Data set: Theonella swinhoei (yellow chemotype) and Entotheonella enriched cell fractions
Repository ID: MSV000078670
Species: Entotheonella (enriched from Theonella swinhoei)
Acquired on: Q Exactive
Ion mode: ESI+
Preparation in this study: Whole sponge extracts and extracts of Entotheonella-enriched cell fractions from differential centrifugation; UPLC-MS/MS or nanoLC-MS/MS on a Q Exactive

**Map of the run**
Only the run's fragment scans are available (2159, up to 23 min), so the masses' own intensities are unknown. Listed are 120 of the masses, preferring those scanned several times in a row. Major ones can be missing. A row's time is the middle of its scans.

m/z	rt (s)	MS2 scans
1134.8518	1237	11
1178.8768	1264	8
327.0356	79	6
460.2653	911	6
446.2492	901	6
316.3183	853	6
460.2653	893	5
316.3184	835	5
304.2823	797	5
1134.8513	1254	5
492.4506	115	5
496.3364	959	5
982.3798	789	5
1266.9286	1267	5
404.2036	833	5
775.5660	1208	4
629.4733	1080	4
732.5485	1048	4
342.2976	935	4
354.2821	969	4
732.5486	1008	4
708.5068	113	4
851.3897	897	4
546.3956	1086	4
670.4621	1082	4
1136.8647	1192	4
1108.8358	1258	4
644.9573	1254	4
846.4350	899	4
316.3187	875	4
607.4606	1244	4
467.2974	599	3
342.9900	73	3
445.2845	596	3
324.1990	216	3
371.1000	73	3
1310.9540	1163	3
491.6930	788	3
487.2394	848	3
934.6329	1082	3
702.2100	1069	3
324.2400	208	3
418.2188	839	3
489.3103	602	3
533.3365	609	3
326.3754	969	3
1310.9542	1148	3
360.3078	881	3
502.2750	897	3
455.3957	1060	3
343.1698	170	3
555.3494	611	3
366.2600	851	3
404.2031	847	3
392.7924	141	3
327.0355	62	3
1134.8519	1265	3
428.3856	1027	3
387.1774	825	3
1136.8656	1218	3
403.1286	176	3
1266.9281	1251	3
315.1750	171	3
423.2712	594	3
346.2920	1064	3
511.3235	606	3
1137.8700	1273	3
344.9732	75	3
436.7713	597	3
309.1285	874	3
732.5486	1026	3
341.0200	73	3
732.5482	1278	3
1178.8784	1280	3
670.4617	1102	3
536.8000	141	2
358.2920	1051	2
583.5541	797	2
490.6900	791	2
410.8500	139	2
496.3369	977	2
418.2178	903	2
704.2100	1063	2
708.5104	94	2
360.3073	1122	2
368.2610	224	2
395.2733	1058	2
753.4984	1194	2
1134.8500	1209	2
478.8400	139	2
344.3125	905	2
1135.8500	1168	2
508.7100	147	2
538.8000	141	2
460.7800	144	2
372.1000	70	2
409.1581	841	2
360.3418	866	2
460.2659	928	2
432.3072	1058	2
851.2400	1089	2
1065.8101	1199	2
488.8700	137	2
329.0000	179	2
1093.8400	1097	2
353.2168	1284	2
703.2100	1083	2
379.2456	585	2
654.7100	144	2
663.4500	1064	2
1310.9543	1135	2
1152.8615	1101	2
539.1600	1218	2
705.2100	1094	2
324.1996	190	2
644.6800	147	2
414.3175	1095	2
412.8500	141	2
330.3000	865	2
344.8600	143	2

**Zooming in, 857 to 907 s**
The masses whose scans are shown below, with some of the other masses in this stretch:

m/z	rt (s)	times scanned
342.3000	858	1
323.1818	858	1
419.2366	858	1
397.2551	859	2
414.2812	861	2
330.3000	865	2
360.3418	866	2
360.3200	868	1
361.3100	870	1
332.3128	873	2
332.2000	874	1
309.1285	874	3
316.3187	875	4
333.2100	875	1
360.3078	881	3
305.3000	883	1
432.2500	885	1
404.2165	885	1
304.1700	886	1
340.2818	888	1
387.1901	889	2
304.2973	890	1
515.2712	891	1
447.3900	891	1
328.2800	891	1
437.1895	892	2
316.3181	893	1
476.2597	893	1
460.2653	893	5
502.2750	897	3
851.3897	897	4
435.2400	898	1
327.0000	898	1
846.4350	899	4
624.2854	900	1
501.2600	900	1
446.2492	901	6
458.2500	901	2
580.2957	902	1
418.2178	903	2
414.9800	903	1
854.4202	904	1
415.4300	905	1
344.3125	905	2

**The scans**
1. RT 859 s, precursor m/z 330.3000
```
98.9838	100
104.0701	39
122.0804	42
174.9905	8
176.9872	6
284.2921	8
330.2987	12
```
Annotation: Fragments with one fitting formula: 122.0804 C4H12NO3+, 104.0701 C4H10NO2+.

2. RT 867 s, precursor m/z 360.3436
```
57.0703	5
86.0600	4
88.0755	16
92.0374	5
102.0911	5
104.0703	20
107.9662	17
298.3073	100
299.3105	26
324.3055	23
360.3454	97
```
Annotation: C21H46NO3+; most likely C21H45NO3 as [M+H]+. No structure assigned.
Candidates for C21H45NO3 [M+H]+, with the chance of each:
- 0.21 CCCCCCCCCCCCCCCN(CCO)CCOCCO (in silico)
- 0.79 none of these
Assigned peaks:
- 57.0703 C4H9+
- 86.0600 C4H8NO+
- 88.0755 C4H10NO+
- 102.0911 C5H12NO+
- 104.0703 C4H10NO2+
- 298.3073 C19H40NO+ (loss of C2H6O2)
- 360.3454 C21H46NO3+ precursor

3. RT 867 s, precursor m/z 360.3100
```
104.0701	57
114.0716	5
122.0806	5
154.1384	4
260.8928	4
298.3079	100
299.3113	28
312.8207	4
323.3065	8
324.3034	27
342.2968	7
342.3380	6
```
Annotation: Fragments with one fitting formula: 122.0806 C4H12NO3+, 104.0701 C4H10NO2+.

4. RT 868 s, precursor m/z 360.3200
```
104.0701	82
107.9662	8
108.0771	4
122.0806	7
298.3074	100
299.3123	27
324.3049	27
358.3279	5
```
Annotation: Fragments with one fitting formula: 122.0806 C4H12NO3+, 104.0701 C4H10NO2+.

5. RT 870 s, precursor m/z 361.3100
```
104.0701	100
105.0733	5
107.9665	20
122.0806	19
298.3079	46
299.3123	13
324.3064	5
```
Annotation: Fragments with one fitting formula: 122.0806 C4H12NO3+, 104.0701 C4H10NO2+.

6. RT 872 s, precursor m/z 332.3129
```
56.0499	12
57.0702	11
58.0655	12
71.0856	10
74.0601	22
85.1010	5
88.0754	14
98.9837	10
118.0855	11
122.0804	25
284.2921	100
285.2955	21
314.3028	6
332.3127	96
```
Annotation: Composition C19H42NO3+; not identified further. Class: Organonitrogen compounds.
Assigned peaks:
- 56.0499 C3H6N+
- 57.0702 C4H9+
- 58.0655 C3H8N+
- 71.0856 C5H11+
- 74.0601 C3H8NO+
- 85.1010 C6H13+
- 88.0754 C4H10NO+
- 118.0855 C5H12NO2+
- 122.0804 C4H12NO3+
- 284.2921 C18H38NO+ (loss of CH4O2)
- 314.3028 C19H40NO2+ (loss of H2O)
- 332.3127 C19H42NO3+ precursor

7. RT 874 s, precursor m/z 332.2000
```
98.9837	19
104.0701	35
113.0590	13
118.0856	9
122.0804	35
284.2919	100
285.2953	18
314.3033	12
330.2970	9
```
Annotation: Fragments with one fitting formula: 122.0804 C4H12NO3+, 118.0856 C5H12NO2+, 113.0590 C6H9O2+, 104.0701 C4H10NO2+.

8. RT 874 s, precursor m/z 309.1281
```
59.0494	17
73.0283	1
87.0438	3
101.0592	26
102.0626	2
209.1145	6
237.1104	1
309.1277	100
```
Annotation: Fragments with one fitting formula: 101.0592 C5H9O2+, 87.0438 C4H7O2+, 59.0494 C3H7O+. Candidate ion formulas, none certain: C14H22NaO6+ 0.10.

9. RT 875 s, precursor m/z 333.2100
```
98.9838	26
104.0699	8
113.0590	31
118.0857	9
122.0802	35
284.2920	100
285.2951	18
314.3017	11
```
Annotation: Fragments with one fitting formula: 122.0802 C4H12NO3+, 118.0857 C5H12NO2+, 113.0590 C6H9O2+, 104.0699 C4H10NO2+.

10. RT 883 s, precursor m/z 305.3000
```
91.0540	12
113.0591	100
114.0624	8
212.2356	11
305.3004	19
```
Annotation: Ion formula probably C21H38N+. What was isolated is the M+1 isotope of that ion.

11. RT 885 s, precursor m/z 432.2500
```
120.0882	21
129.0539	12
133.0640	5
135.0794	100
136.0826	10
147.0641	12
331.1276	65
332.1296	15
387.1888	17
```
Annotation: Fragments with one fitting formula: 135.0794 C9H11O+, 129.0539 C6H9O3+.

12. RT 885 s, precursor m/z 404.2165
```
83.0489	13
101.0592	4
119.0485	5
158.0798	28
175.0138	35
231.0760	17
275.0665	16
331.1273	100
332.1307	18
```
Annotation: Ion formula probably C19H35NO6P+.
Assigned peaks:
- 83.0489 C5H7O+
- 101.0592 C5H9O2+
- 119.0485 C8H7O+
- 158.0798 C7H12NO3+
- 175.0138 C6H8O4P+
- 231.0760 C10H16O4P+
- 275.0665 C11H16O6P+
- 331.1273 C15H24O6P+ (loss of C4H11N)

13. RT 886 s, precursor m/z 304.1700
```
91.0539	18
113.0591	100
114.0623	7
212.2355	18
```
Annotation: Fragments with one fitting formula: 113.0591 C6H9O2+, 91.0539 C7H7+. Possible markers: 91.0539 (benzyl or tropylium).

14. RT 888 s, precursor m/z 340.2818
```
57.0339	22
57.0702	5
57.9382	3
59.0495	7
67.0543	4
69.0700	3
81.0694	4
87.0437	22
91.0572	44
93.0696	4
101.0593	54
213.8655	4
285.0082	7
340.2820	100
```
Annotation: Composition C20H38NO3+; not identified further.
Assigned peaks:
- 57.0339 C3H5O+
- 57.0702 C4H9+
- 59.0495 C3H7O+
- 67.0543 C5H7+
- 69.0700 C5H9+
- 81.0694 C6H9+
- 87.0437 C4H7O2+
- 93.0696 C7H9+
- 101.0593 C5H9O2+
- 340.2820 C20H38NO3+ precursor

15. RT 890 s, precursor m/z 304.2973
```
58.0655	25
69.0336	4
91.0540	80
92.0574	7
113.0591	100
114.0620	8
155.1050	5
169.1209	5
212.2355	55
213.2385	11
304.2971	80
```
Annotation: Composition C21H38N+; not identified further. Class: Benzene and substituted derivatives.
Assigned peaks:
- 58.0655 C3H8N+
- 91.0540 C7H7+
- 212.2355 C14H30N+ (loss of C7H8)
- 304.2971 C21H38N+ precursor

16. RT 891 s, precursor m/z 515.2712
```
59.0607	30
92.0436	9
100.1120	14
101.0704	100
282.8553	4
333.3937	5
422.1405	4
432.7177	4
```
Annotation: Fragments with one fitting formula: 101.0704 C4H9N2O+, 100.1120 C6H14N+, 59.0607 C2H7N2+. Candidate ion formulas, none certain: C28H39N2O7+ 0.37.

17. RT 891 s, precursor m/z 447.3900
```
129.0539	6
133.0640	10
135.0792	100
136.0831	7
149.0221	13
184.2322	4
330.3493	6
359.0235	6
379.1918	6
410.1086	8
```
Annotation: Fragments with one fitting formula: 129.0539 C6H9O3+. Candidate ion formulas, none certain: C28H51N2O2+ 0.18.

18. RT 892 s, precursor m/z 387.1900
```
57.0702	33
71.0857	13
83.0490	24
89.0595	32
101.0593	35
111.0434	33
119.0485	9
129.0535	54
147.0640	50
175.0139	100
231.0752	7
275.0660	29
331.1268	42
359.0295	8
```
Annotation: Fragments with one fitting formula: 111.0434 C6H7O2+, 101.0593 C5H9O2+, 89.0595 C4H9O2+, 83.0490 C5H7O+, 71.0857 C5H11+, 57.0702 C4H9+. Possible markers: 89.0595 (polyethylene glycol unit). Candidate ion formulas, none certain: C19H32O6P+ 0.38.

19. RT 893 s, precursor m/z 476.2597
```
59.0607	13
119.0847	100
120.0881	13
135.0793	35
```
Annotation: Fragments with one fitting formula: 119.0847 C9H11+, 59.0607 C2H7N2+.

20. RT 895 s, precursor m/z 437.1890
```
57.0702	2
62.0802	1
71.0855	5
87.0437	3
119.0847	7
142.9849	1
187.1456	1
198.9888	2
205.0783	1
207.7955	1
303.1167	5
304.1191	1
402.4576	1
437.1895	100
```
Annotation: Ion formula probably C24H30NaO6+. A better scan would help confirm this.
Assigned peaks:
- 57.0702 C4H9+
- 71.0855 C5H11+
- 87.0437 C4H7O2+
- 119.0847 C9H11+
- 437.1895 C24H30NaO6+ precursor

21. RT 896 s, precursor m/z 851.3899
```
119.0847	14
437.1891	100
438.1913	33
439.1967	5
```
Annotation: Ion formula probably C48H60NaO12+. A better scan would help confirm this.
Assigned peaks:
- 119.0847 C9H11+

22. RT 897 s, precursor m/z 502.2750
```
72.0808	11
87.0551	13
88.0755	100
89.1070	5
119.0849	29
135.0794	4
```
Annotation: Fragments with one fitting formula: 119.0849 C9H11+, 88.0755 C4H10NO+, 87.0551 C3H7N2O+, 72.0808 C4H10N+.

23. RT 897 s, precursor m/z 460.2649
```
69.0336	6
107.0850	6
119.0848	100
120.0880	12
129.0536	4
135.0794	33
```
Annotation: Fragments with one fitting formula: 135.0794 C9H11O+, 119.0848 C9H11+, 107.0850 C8H11+, 69.0336 C4H5O+.

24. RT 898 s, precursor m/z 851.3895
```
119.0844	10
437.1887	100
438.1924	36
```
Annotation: Ion formula probably C48H60NaO12+.
Assigned peaks:
- 119.0844 C9H11+

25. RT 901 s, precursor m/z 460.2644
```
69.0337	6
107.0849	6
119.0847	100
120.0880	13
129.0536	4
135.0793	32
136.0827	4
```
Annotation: Fragments with one fitting formula: 119.0847 C9H11+, 107.0849 C8H11+, 69.0337 C4H5O+.

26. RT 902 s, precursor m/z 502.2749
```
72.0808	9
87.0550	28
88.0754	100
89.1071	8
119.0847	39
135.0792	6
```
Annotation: Fragments with one fitting formula: 119.0847 C9H11+, 89.1071 C4H13N2+, 88.0754 C4H10NO+, 87.0550 C3H7N2O+, 72.0808 C4H10N+.

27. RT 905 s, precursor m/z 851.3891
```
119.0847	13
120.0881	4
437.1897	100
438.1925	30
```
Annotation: Ion formula probably C48H60NaO12+. A better scan would help confirm this.
Assigned peaks:
- 119.0847 C9H11+
- 437.1897 C24H30NaO6+

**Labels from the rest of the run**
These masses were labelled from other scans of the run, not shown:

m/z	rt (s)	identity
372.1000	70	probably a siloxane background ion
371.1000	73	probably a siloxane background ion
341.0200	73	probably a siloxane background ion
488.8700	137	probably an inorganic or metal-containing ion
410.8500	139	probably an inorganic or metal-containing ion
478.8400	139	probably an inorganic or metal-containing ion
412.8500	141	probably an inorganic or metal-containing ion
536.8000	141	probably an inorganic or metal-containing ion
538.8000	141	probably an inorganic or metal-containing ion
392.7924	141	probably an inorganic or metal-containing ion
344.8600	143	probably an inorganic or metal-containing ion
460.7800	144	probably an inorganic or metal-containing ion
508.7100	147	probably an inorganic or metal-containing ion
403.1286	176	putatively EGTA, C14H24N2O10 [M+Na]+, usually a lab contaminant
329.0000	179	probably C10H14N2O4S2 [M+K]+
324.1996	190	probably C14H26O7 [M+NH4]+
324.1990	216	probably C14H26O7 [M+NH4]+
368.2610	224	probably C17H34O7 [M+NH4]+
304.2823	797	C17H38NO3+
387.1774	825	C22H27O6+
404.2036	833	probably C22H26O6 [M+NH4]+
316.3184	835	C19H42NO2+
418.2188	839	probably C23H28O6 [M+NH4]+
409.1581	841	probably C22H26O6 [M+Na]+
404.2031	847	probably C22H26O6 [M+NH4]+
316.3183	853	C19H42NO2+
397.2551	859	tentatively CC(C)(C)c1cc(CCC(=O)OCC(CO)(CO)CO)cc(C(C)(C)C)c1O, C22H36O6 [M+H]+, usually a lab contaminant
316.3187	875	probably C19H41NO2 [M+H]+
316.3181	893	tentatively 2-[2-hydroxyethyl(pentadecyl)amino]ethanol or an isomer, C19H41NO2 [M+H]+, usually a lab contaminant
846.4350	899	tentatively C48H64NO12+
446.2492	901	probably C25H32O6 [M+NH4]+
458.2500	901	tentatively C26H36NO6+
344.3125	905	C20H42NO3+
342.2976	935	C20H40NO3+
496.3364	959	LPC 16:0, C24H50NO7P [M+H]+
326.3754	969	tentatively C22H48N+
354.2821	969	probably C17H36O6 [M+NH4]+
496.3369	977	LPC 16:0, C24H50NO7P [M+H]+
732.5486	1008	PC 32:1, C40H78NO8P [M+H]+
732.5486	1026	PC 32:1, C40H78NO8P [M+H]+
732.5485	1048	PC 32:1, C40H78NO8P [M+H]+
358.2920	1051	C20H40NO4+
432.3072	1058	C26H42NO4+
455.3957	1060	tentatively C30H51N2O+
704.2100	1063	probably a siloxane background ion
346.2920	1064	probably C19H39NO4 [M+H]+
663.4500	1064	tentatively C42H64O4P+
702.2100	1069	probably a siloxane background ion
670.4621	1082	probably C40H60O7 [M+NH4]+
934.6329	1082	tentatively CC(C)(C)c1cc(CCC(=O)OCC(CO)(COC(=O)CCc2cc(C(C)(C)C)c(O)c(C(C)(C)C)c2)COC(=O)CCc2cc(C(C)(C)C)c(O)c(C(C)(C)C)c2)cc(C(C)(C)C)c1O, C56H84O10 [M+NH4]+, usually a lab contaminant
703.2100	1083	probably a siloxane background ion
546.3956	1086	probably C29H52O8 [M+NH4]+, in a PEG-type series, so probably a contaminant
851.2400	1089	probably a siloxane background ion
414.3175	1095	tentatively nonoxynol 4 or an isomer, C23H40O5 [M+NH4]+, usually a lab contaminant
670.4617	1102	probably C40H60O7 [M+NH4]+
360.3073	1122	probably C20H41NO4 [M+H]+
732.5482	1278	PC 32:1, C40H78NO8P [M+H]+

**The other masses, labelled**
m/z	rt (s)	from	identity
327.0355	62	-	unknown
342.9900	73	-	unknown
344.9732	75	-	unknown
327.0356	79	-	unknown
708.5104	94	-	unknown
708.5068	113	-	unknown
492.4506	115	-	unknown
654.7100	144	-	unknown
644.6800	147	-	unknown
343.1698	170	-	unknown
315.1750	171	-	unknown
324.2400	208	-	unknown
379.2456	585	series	likely an ethoxylated polymer, in a series 44.026 Da apart in neutral mass
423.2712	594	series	likely an ethoxylated polymer, in a series 44.026 Da apart in neutral mass
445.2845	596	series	likely an ethoxylated polymer, in a series 44.026 Da apart in neutral mass
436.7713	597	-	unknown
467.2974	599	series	likely an ethoxylated polymer, in a series 44.026 Da apart in neutral mass
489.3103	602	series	likely an ethoxylated polymer, in a series 44.026 Da apart in neutral mass
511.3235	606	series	likely an ethoxylated polymer, in a series 44.026 Da apart in neutral mass
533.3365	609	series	likely an ethoxylated polymer, in a series 44.026 Da apart in neutral mass
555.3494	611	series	likely an ethoxylated polymer, in a series 44.026 Da apart in neutral mass
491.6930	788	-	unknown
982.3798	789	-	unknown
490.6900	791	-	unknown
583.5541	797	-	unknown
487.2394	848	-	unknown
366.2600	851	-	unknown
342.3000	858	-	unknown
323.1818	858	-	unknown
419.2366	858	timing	probably [M+Na]+ of the molecule that gives 397.2551 (C22H36O6), usually a lab contaminant
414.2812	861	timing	probably [M+NH4]+ of the molecule that gives 397.2551 (C22H36O6), usually a lab contaminant
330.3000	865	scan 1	unknown
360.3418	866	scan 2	probably C21H45NO3 [M+H]+
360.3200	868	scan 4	unknown
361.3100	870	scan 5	unknown
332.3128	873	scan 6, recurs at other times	C19H42NO3+ (perhaps background, or a peak's tail)
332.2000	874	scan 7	unknown
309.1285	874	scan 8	unknown
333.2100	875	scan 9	unknown
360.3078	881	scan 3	unknown
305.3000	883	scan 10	perhaps an isotope peak of C21H38N+
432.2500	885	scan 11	unknown
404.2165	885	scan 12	tentatively C19H35NO6P+
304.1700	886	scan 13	unknown
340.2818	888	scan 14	C20H38NO3+
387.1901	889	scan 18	unknown
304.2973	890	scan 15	C21H38N+
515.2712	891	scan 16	unknown
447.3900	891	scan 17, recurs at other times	unknown (perhaps background, or a peak's tail)
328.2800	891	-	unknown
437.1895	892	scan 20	tentatively C24H30NaO6+
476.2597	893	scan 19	unknown
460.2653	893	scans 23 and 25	unknown
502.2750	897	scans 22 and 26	unknown
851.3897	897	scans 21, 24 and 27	tentatively C48H60NaO12+
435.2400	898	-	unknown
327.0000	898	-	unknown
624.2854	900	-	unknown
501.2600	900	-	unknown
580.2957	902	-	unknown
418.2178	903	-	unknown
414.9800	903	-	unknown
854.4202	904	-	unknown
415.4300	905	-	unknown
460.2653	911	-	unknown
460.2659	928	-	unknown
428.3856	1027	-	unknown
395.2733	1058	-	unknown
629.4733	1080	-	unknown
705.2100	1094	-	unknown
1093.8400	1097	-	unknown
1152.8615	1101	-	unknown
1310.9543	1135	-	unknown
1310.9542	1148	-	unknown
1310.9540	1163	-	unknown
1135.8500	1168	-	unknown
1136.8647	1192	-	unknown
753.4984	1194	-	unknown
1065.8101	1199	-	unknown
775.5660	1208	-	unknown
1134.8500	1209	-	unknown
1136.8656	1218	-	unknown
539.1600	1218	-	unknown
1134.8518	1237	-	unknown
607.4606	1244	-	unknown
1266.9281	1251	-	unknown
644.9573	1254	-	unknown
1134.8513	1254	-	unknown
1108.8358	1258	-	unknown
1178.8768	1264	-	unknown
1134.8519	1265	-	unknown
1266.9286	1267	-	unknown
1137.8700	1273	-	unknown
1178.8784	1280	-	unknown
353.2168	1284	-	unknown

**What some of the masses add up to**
- At 859 s, 3 masses probably come from one molecule, tentatively CC(C)(C)c1cc(CCC(=O)OCC(CO)(CO)CO)cc(C(C)(C)C)c1O (C22H36O6), usually a lab contaminant: 397.2551 [M+H]+, 419.2366 [M+Na]+ and 414.2812 [M+NH4]+.